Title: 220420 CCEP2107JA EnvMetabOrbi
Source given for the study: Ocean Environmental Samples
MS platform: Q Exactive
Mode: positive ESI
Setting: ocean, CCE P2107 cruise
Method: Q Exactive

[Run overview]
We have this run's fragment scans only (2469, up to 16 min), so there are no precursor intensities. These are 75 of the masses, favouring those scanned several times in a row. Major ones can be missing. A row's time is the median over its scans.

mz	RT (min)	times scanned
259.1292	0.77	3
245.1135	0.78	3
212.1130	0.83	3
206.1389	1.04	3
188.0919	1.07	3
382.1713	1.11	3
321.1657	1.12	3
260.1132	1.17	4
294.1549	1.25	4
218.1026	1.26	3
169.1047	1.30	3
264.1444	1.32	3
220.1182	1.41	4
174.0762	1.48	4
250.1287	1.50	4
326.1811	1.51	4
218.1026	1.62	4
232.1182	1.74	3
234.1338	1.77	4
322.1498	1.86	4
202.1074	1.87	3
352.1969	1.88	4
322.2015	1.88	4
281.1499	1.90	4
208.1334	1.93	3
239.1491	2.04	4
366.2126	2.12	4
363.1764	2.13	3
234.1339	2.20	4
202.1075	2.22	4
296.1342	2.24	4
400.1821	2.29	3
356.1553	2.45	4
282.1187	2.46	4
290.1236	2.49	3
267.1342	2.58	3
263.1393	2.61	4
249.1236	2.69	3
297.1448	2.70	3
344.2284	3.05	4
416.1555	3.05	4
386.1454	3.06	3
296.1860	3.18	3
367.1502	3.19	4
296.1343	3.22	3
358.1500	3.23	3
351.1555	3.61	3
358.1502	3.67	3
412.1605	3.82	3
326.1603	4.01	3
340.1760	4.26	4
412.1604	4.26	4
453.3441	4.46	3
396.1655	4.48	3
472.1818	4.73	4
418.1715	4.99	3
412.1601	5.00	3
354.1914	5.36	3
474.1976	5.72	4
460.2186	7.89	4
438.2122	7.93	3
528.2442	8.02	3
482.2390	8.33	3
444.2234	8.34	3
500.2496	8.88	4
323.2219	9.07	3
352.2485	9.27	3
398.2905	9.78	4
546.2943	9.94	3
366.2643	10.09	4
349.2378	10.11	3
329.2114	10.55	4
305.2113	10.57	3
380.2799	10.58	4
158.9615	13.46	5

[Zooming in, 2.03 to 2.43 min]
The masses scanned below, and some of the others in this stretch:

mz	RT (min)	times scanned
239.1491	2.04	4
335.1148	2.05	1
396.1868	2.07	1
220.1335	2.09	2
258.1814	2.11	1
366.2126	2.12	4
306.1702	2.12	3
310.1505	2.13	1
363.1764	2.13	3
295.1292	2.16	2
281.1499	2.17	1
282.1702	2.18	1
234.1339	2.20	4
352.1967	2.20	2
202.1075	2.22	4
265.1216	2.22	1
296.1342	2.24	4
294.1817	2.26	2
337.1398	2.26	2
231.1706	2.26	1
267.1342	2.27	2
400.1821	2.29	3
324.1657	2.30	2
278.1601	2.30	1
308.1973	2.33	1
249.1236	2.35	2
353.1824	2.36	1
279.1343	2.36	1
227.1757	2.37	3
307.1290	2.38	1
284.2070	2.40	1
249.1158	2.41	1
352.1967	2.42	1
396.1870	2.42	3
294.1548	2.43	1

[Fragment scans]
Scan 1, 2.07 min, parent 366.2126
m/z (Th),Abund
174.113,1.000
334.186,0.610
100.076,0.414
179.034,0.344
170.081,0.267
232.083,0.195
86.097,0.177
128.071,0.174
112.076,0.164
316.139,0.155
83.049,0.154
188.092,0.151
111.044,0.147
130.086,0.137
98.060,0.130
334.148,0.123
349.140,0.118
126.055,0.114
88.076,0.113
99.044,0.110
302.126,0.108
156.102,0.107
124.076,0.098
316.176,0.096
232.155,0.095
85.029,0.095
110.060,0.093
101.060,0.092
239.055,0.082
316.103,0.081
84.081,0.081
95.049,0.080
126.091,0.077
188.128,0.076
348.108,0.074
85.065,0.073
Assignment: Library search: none. Ranked ion formulas (unconfirmed): C16H32NO8+, score 0.67. Assuming C16H32NO8+: assigned ions: 334.186 C15H28NO7+, 316.176 C15H26NO6+, 232.155 C11H22NO4+, 188.128 C9H18NO3+, 188.092 C8H14NO4+, 179.034 C9H7O4+, 174.113 C8H16NO3+, 170.081 C8H12NO3+, 156.102 C8H14NO2+, 111.044 C6H7O2+, 101.060 C5H9O2+, 99.044 C5H7O2+, 95.049 C6H7O+, 85.065 C5H9O+, 85.029 C4H5O2+, 83.049 C5H7O+. Precursor loses CH4O to 334.186.

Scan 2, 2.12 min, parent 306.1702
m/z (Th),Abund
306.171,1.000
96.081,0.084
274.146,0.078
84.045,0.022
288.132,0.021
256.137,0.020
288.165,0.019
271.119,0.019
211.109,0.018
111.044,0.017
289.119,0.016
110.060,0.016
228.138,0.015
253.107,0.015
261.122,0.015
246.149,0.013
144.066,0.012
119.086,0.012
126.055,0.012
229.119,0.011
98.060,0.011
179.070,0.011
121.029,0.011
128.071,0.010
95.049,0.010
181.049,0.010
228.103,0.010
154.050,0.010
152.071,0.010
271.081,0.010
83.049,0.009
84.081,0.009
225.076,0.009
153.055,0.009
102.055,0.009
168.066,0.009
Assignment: Likely formula C17H23NO4 ([M+H]+, ion C17H24NO4+). Estimated probability 0.84.
Peaks: 306.171 precursor; 246.149 C15H20NO2+ loss of C2H4O2; 228.138 C15H18NO+ loss of C2H6O3; 228.103 C14H14NO2+; 181.049 C9H9O4+; 179.070 C10H11O3+; 168.066 C8H10NO3+; 154.050 C7H8NO3+; 153.055 C8H9O3+; 152.071 C8H10NO2+; 144.066 C6H10NO3+; 128.071 C6H10NO2+; 126.055 C6H8NO2+; 121.029 C7H5O2+; 119.086 C9H11+; 111.044 C6H7O2+; 110.060 C6H8NO+; 102.055 C4H8NO2+; 98.060 C5H8NO+; 96.081 C6H10N+; 95.049 C6H7O+; 84.081 C5H10N+; 84.045 C4H6NO+; 83.049 C5H7O+
Structure candidates for C17H23NO4 [M+H]+, most likely first: COC1CC=C2CCN3CCCC4(O)COC(=O)C=C4C23C1, p=0.18; none of these, p=0.82

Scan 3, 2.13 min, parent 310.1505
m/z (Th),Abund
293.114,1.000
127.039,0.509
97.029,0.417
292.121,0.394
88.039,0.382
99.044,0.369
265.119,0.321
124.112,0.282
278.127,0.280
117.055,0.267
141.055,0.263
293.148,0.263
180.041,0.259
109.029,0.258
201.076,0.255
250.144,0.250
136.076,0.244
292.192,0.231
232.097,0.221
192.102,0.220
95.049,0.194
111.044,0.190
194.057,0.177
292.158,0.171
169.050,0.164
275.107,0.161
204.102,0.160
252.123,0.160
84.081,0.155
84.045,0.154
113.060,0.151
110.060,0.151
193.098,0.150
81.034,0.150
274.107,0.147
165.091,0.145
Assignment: The ion is C12H24NO8+. This scan alone may not settle the call. Estimated probability 0.92.
Peaks: 201.076 C9H13O5+; 194.057 C10H10O4+•; 192.102 C11H14NO2+; 169.050 C8H9O4+; 165.091 C10H13O2+; 141.055 C7H9O3+; 127.039 C6H7O3+; 117.055 C5H9O3+; 113.060 C6H9O2+; 111.044 C6H7O2+; 109.029 C6H5O2+; 99.044 C5H7O2+; 97.029 C5H5O2+; 95.049 C6H7O+; 81.034 C5H5O+

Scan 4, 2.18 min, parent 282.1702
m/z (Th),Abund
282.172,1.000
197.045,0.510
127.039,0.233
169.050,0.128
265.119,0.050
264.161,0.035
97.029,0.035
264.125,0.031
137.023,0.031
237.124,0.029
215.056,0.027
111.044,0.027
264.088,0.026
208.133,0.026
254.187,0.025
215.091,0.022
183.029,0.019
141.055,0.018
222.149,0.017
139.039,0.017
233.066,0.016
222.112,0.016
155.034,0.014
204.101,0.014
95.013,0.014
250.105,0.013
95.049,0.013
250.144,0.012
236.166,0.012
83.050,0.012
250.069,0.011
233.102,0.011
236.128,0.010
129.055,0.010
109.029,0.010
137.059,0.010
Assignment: The ion is C15H24NO4+.

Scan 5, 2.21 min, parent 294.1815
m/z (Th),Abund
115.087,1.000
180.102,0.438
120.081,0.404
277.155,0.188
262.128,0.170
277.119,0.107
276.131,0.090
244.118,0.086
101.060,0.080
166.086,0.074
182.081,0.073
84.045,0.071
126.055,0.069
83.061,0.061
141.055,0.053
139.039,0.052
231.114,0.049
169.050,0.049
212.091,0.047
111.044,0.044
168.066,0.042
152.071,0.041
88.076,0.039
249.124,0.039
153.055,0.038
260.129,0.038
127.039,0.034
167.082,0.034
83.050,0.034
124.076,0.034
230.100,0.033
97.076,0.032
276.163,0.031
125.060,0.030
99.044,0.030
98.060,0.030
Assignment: Tentative composition C15H24N3O3+. This spectrum alone may not be enough to confirm it. Estimated probability 0.58.
Peaks: 277.155 C15H21N2O3+ loss of NH3; 231.114 C13H15N2O2+; 182.081 C9H12NO3+; 180.102 C10H14NO2+; 168.066 C8H10NO3+; 166.086 C9H12NO2+; 152.071 C8H10NO2+; 141.055 C7H9O3+; 139.039 C7H7O3+; 126.055 C6H8NO2+; 120.081 C8H10N+; 115.087 C5H11N2O+; 111.044 C6H7O2+; 101.060 C5H9O2+; 84.045 C4H6NO+; 83.061 C4H7N2+

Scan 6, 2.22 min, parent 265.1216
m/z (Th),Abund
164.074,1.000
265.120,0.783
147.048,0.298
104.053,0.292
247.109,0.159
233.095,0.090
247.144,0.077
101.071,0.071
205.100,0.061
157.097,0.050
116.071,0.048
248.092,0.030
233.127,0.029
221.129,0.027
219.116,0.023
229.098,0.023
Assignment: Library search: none. Ranked ion formulas (unconfirmed): C10H21N2O4S+, score 0.85. The first would be C10H20N2O4S as [M+H]+. Assuming C10H21N2O4S+: peaks explained: 164.074 C6H14NO2S+, 157.097 C7H13N2O2+, 147.048 C6H11O2S+, 116.071 C5H10NO2+, 104.053 C4H10NS+, 101.071 C4H9N2O+.

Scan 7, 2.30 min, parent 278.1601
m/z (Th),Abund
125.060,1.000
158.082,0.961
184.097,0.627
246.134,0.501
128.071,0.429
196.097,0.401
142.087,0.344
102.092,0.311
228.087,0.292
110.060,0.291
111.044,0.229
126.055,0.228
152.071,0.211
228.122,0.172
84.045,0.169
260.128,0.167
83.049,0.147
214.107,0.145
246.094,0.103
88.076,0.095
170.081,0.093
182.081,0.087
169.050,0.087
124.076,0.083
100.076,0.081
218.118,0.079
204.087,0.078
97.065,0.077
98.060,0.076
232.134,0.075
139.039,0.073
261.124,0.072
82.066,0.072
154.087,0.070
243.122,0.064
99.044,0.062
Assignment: Likely formula C12H23NO6 ([M+H]+, ion C12H24NO6+). Estimated probability 0.85.
Peaks: 246.134 C11H20NO5+ loss of CH4O; 204.087 C8H14NO5+ loss of C4H10O; 196.097 C10H14NO3+; 184.097 C9H14NO3+; 182.081 C9H12NO3+; 158.082 C7H12NO3+; 152.071 C8H10NO2+; 142.087 C7H12NO2+; 139.039 C7H7O3+; 128.071 C6H10NO2+; 126.055 C6H8NO2+; 125.060 C7H9O2+; 124.076 C7H10NO+; 111.044 C6H7O2+; 110.060 C6H8NO+; 102.092 C5H12NO+; 100.076 C5H10NO+; 99.044 C5H7O2+; 98.060 C5H8NO+; 97.065 C6H9O+; 88.076 C4H10NO+; 84.045 C4H6NO+; 83.049 C5H7O+; 82.066 C5H8N+

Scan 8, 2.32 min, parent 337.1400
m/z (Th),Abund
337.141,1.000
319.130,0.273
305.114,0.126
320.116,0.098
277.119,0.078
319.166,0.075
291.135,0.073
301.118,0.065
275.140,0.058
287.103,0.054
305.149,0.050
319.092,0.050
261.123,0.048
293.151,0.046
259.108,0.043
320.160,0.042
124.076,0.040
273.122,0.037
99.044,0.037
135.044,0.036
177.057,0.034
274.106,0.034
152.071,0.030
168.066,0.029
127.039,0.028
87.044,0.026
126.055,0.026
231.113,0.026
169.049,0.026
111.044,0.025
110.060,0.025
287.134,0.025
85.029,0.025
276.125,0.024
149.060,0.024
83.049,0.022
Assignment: Likely formula C16H20N2O6 ([M+H]+, ion C16H21N2O6+). Estimated probability 0.73.
Peaks: 337.141 precursor; 319.130 C16H19N2O5+ loss of H2O; 305.114 C15H17N2O5+ loss of CH4O; 301.118 C16H17N2O4+ loss of 2 H2O; 293.151 C15H21N2O4+ loss of CO2; 291.135 C15H19N2O4+ loss of CH2O2; 287.103 C15H15N2O4+; 277.119 C14H17N2O4+ loss of C2H4O2; 275.140 C15H19N2O3+ loss of CH2O3; 261.123 C14H17N2O3+ loss of C2H4O3; 259.108 C14H15N2O3+ loss of C2H6O3; 231.113 C13H15N2O2+; 177.057 C13H7N+•; 169.049 C8H9O4+; 168.066 C8H10NO3+; 152.071 C8H10NO2+; 149.060 C9H9O2+; 135.044 C8H7O2+; 127.039 C6H7O3+; 126.055 C6H8NO2+; 124.076 C7H10NO+; 111.044 C6H7O2+; 110.060 C6H8NO+; 99.044 C5H7O2+; 87.044 C4H7O2+; 85.029 C4H5O2+; 83.049 C5H7O+

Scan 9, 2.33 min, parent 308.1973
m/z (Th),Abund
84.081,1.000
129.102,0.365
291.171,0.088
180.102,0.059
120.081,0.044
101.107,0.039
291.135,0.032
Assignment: Tentatively COC(=O)C(Cc1ccccc1)NC(=O)C(N)CCCCN or a related isomer (C16H25N3O3, [M+H]+). Estimated probability 0.68. Class: Carboxylic acids and derivatives.
Peaks: 291.171 C16H23N2O3+ loss of NH3; 180.102 C10H14NO2+; 129.102 C6H13N2O+; 120.081 C8H10N+; 84.081 C5H10N+

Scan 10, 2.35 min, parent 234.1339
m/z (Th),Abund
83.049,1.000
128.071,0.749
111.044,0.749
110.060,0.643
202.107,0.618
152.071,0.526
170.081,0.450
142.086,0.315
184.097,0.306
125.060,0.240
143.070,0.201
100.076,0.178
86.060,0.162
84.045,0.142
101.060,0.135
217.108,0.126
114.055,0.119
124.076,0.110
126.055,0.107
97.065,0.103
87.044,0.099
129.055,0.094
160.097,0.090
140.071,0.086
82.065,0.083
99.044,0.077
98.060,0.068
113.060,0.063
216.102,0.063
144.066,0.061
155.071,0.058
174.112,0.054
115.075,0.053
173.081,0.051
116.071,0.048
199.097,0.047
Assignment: Tentatively N-(4-hydroxy-2,5-dimethoxy-6-methyloxan-3-yl)acetamide, COC1OC(C)C(OC)C(O)C1NC(C)=O or a related isomer (C10H19NO5, [M+H]+). Estimated probability 0.50.
Peaks: 217.108 C10H17O5+ loss of NH3; 202.107 C9H16NO4+ loss of CH4O; 199.097 C10H15O4+ loss of H2O + NH3; 184.097 C9H14NO3+; 174.112 C8H16NO3+ loss of C2H4O2; 173.081 C8H13O4+ loss of C2H7NO; 170.081 C8H12NO3+; 160.097 C7H14NO3+ loss of C3H6O2; 155.071 C8H11O3+; 152.071 C8H10NO2+; 144.066 C6H10NO3+ loss of C4H10O2; 143.070 C7H11O3+ loss of C3H9NO2; 142.086 C7H12NO2+ loss of C3H8O3; 140.071 C7H10NO2+; 129.055 C6H9O3+; 128.071 C6H10NO2+; 126.055 C6H8NO2+; 125.060 C7H9O2+; 124.076 C7H10NO+; 116.071 C5H10NO2+; 115.075 C6H11O2+; 114.055 C5H8NO2+; 113.060 C6H9O2+; 111.044 C6H7O2+; 110.060 C6H8NO+; 101.060 C5H9O2+; 100.076 C5H10NO+; 99.044 C5H7O2+; 98.060 C5H8NO+; 97.065 C6H9O+; 87.044 C4H7O2+; 86.060 C4H8NO+; 84.045 C4H6NO+; 83.049 C5H7O+; 82.065 C5H8N+

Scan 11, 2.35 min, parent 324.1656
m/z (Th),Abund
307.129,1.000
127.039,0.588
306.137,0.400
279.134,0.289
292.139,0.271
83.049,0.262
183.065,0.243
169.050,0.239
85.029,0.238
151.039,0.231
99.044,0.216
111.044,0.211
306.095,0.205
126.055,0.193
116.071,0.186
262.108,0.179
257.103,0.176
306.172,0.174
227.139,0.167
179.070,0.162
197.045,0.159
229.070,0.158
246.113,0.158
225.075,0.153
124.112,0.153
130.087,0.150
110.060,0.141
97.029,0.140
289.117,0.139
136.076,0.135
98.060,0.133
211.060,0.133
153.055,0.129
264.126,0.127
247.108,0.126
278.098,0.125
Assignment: Tentative composition C13H26NO8+. This spectrum alone may not be enough to confirm it. Estimated probability 0.64.
Peaks: 292.139 C12H22NO7+ loss of CH4O; 257.103 C12H17O6+; 229.070 C10H13O6+; 211.060 C10H11O5+; 179.070 C10H11O3+; 169.050 C8H9O4+; 153.055 C8H9O3+; 151.039 C8H7O3+; 136.076 C8H10NO+; 130.087 C6H12NO2+; 127.039 C6H7O3+; 126.055 C6H8NO2+; 124.112 C8H14N+; 116.071 C5H10NO2+; 111.044 C6H7O2+; 110.060 C6H8NO+; 99.044 C5H7O2+; 98.060 C5H8NO+; 97.029 C5H5O2+; 85.029 C4H5O2+; 83.049 C5H7O+

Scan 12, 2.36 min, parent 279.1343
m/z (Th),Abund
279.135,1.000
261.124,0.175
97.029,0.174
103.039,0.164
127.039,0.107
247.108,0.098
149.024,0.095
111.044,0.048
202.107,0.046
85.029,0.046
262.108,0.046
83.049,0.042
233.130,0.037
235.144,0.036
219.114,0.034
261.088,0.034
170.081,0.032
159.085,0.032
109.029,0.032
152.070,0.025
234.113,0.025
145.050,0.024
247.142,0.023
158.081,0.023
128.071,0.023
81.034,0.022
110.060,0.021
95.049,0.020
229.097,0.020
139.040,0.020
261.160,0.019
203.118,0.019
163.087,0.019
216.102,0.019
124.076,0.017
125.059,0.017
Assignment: The ion is best explained as C14H19N2O4+.
Peaks: 279.135 precursor; 262.108 C14H16NO4+ loss of NH3; 261.124 C14H17N2O3+ loss of H2O; 247.108 C13H15N2O3+ loss of CH4O; 235.144 C13H19N2O2+ loss of CO2; 234.113 C13H16NO3+ loss of CH3NO; 233.130 C13H17N2O2+ loss of CH2O2; 229.097 C13H13N2O2+; 219.114 C12H15N2O2+ loss of C2H4O2; 216.102 C13H14NO2+ loss of CH5NO2; 203.118 C12H15N2O+ loss of C2H4O3; 202.107 C9H16NO4+ loss of C5H3N; 170.081 C8H12NO3+; 163.087 C9H11N2O+; 158.081 C7H12NO3+; 152.070 C8H10NO2+; 149.024 C8H5O3+; 145.050 C6H9O4+; 139.040 C7H7O3+; 128.071 C6H10NO2+; 127.039 C6H7O3+; 125.059 C7H9O2+; 124.076 C7H10NO+; 111.044 C6H7O2+; 110.060 C6H8NO+; 109.029 C6H5O2+; 103.039 C4H7O3+; 97.029 C5H5O2+; 95.049 C6H7O+; 85.029 C4H5O2+; 83.049 C5H7O+; 81.034 C5H5O+

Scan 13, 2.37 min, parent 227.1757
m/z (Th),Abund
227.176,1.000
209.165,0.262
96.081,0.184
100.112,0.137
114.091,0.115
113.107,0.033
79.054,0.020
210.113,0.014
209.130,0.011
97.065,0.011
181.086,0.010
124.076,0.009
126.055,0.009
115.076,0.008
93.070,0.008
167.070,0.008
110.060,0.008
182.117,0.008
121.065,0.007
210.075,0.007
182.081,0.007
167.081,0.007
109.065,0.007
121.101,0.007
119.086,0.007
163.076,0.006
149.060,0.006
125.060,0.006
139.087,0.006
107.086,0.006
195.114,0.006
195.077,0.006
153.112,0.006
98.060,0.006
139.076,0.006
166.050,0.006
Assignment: The ion is C12H23N2O2+. Estimated probability 0.99.
Peaks: 227.176 precursor; 209.165 C12H21N2O+ loss of H2O; 114.091 C6H12NO+; 113.107 C6H13N2+; 100.112 C6H14N+; 97.065 C6H9O+; 96.081 C6H10N+; 79.054 C6H7+

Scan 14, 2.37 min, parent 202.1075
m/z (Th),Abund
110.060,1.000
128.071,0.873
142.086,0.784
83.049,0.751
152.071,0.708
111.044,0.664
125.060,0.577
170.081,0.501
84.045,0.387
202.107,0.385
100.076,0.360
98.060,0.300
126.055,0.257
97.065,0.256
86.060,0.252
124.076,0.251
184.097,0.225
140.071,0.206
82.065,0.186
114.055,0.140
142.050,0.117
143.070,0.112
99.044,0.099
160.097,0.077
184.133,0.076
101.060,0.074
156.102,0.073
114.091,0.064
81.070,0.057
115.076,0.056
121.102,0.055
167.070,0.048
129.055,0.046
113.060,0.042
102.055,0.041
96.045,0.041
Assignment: The ion is C9H16NO4+. Possibly formed in the source. Estimated probability 1.00.
Peaks: 202.107 precursor; 184.097 C9H14NO3+ loss of H2O; 170.081 C8H12NO3+ loss of CH4O; 167.070 C9H11O3+ loss of H2O + NH3; 160.097 C7H14NO3+ loss of C2H2O; 156.102 C8H14NO2+ loss of CH2O2; 152.071 C8H10NO2+; 143.070 C7H11O3+ loss of C2H5NO; 142.086 C7H12NO2+ loss of C2H4O2; 142.050 C6H8NO3+ loss of C3H8O; 140.071 C7H10NO2+ loss of C2H6O2; 129.055 C6H9O3+ loss of C3H7NO; 128.071 C6H10NO2+ loss of C3H6O2; 126.055 C6H8NO2+ loss of C3H8O2; 125.060 C7H9O2+ loss of C2H7NO2; 124.076 C7H10NO+ loss of C2H6O3; 115.076 C6H11O2+ loss of C3H5NO2; 114.091 C6H12NO+ loss of C3H4O3; 114.055 C5H8NO2+ loss of C4H8O2; 113.060 C6H9O2+ loss of C3H7NO2; 111.044 C6H7O2+ loss of C3H9NO2; 110.060 C6H8NO+ loss of C3H8O3; 102.055 C4H8NO2+; 101.060 C5H9O2+; 100.076 C5H10NO+; 99.044 C5H7O2+; 98.060 C5H8NO+; 97.065 C6H9O+; 96.045 C5H6NO+; 86.060 C4H8NO+; 84.045 C4H6NO+; 83.049 C5H7O+; 82.065 C5H8N+; 81.070 C6H9+

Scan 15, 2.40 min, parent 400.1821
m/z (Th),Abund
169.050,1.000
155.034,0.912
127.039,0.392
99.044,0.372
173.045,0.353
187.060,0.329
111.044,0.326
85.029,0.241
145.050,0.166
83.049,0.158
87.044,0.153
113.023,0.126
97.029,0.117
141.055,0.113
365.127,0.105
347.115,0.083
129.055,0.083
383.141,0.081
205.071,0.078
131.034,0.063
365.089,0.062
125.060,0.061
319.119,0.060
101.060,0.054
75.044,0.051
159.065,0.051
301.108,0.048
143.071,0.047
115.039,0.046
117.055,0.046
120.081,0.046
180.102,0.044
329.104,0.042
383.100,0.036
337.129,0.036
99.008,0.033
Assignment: Likely formula C15H26O11 ([M+NH4]+, ion C15H30NO11+). Estimated probability 0.99. Class: Organooxygen compounds.
Peaks: 205.071 C8H13O6+; 187.060 C8H11O5+; 180.102 C10H14NO2+; 173.045 C7H9O5+; 169.050 C8H9O4+; 159.065 C7H11O4+; 155.034 C7H7O4+; 145.050 C6H9O4+; 143.071 C7H11O3+; 141.055 C7H9O3+; 131.034 C5H7O4+; 129.055 C6H9O3+; 127.039 C6H7O3+; 125.060 C7H9O2+; 117.055 C5H9O3+; 115.039 C5H7O3+; 113.023 C5H5O3+; 111.044 C6H7O2+; 101.060 C5H9O2+; 99.044 C5H7O2+; 97.029 C5H5O2+; 87.044 C4H7O2+; 85.029 C4H5O2+; 83.049 C5H7O+; 75.044 C3H7O2+

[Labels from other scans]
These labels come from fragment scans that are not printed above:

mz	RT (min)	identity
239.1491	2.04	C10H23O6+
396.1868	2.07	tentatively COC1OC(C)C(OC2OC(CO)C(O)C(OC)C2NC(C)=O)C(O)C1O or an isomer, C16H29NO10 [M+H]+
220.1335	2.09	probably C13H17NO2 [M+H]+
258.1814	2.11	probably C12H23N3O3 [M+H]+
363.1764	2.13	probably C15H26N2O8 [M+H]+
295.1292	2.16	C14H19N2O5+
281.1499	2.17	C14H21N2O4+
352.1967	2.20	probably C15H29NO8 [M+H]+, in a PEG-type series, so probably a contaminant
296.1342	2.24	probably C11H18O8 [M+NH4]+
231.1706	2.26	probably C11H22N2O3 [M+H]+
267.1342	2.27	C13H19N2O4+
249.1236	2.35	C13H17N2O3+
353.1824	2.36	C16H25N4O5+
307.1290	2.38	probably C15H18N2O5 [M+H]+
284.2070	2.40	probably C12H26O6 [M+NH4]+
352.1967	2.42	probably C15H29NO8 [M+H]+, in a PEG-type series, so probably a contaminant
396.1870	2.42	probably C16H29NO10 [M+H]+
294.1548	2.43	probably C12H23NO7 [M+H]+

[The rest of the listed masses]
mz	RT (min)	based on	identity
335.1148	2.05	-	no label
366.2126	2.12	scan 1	no label
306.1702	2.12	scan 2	probably C17H23NO4 [M+H]+
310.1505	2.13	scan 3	probably C12H24NO8+
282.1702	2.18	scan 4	probably C15H24NO4+
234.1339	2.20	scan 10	tentatively N-(4-hydroxy-2,5-dimethoxy-6-methyloxan-3-yl)acetamide or an isomer, C10H19NO5 [M+H]+
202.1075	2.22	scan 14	C9H16NO4+
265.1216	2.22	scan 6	no label
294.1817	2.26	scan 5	tentatively C15H24N3O3+
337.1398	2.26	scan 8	probably C16H20N2O6 [M+H]+
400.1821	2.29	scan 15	probably C15H26O11 [M+NH4]+
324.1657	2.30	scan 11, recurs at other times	tentatively C13H26NO8+ (perhaps background, or a peak's tail)
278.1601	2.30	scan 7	probably C12H23NO6 [M+H]+
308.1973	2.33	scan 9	tentatively COC(=O)C(Cc1ccccc1)NC(=O)C(N)CCCCN or an isomer, C16H25N3O3 [M+H]+
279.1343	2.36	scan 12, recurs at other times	C14H19N2O4+ (perhaps background, or a peak's tail)
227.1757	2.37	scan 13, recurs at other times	C12H23N2O2+ (perhaps background, or a peak's tail)
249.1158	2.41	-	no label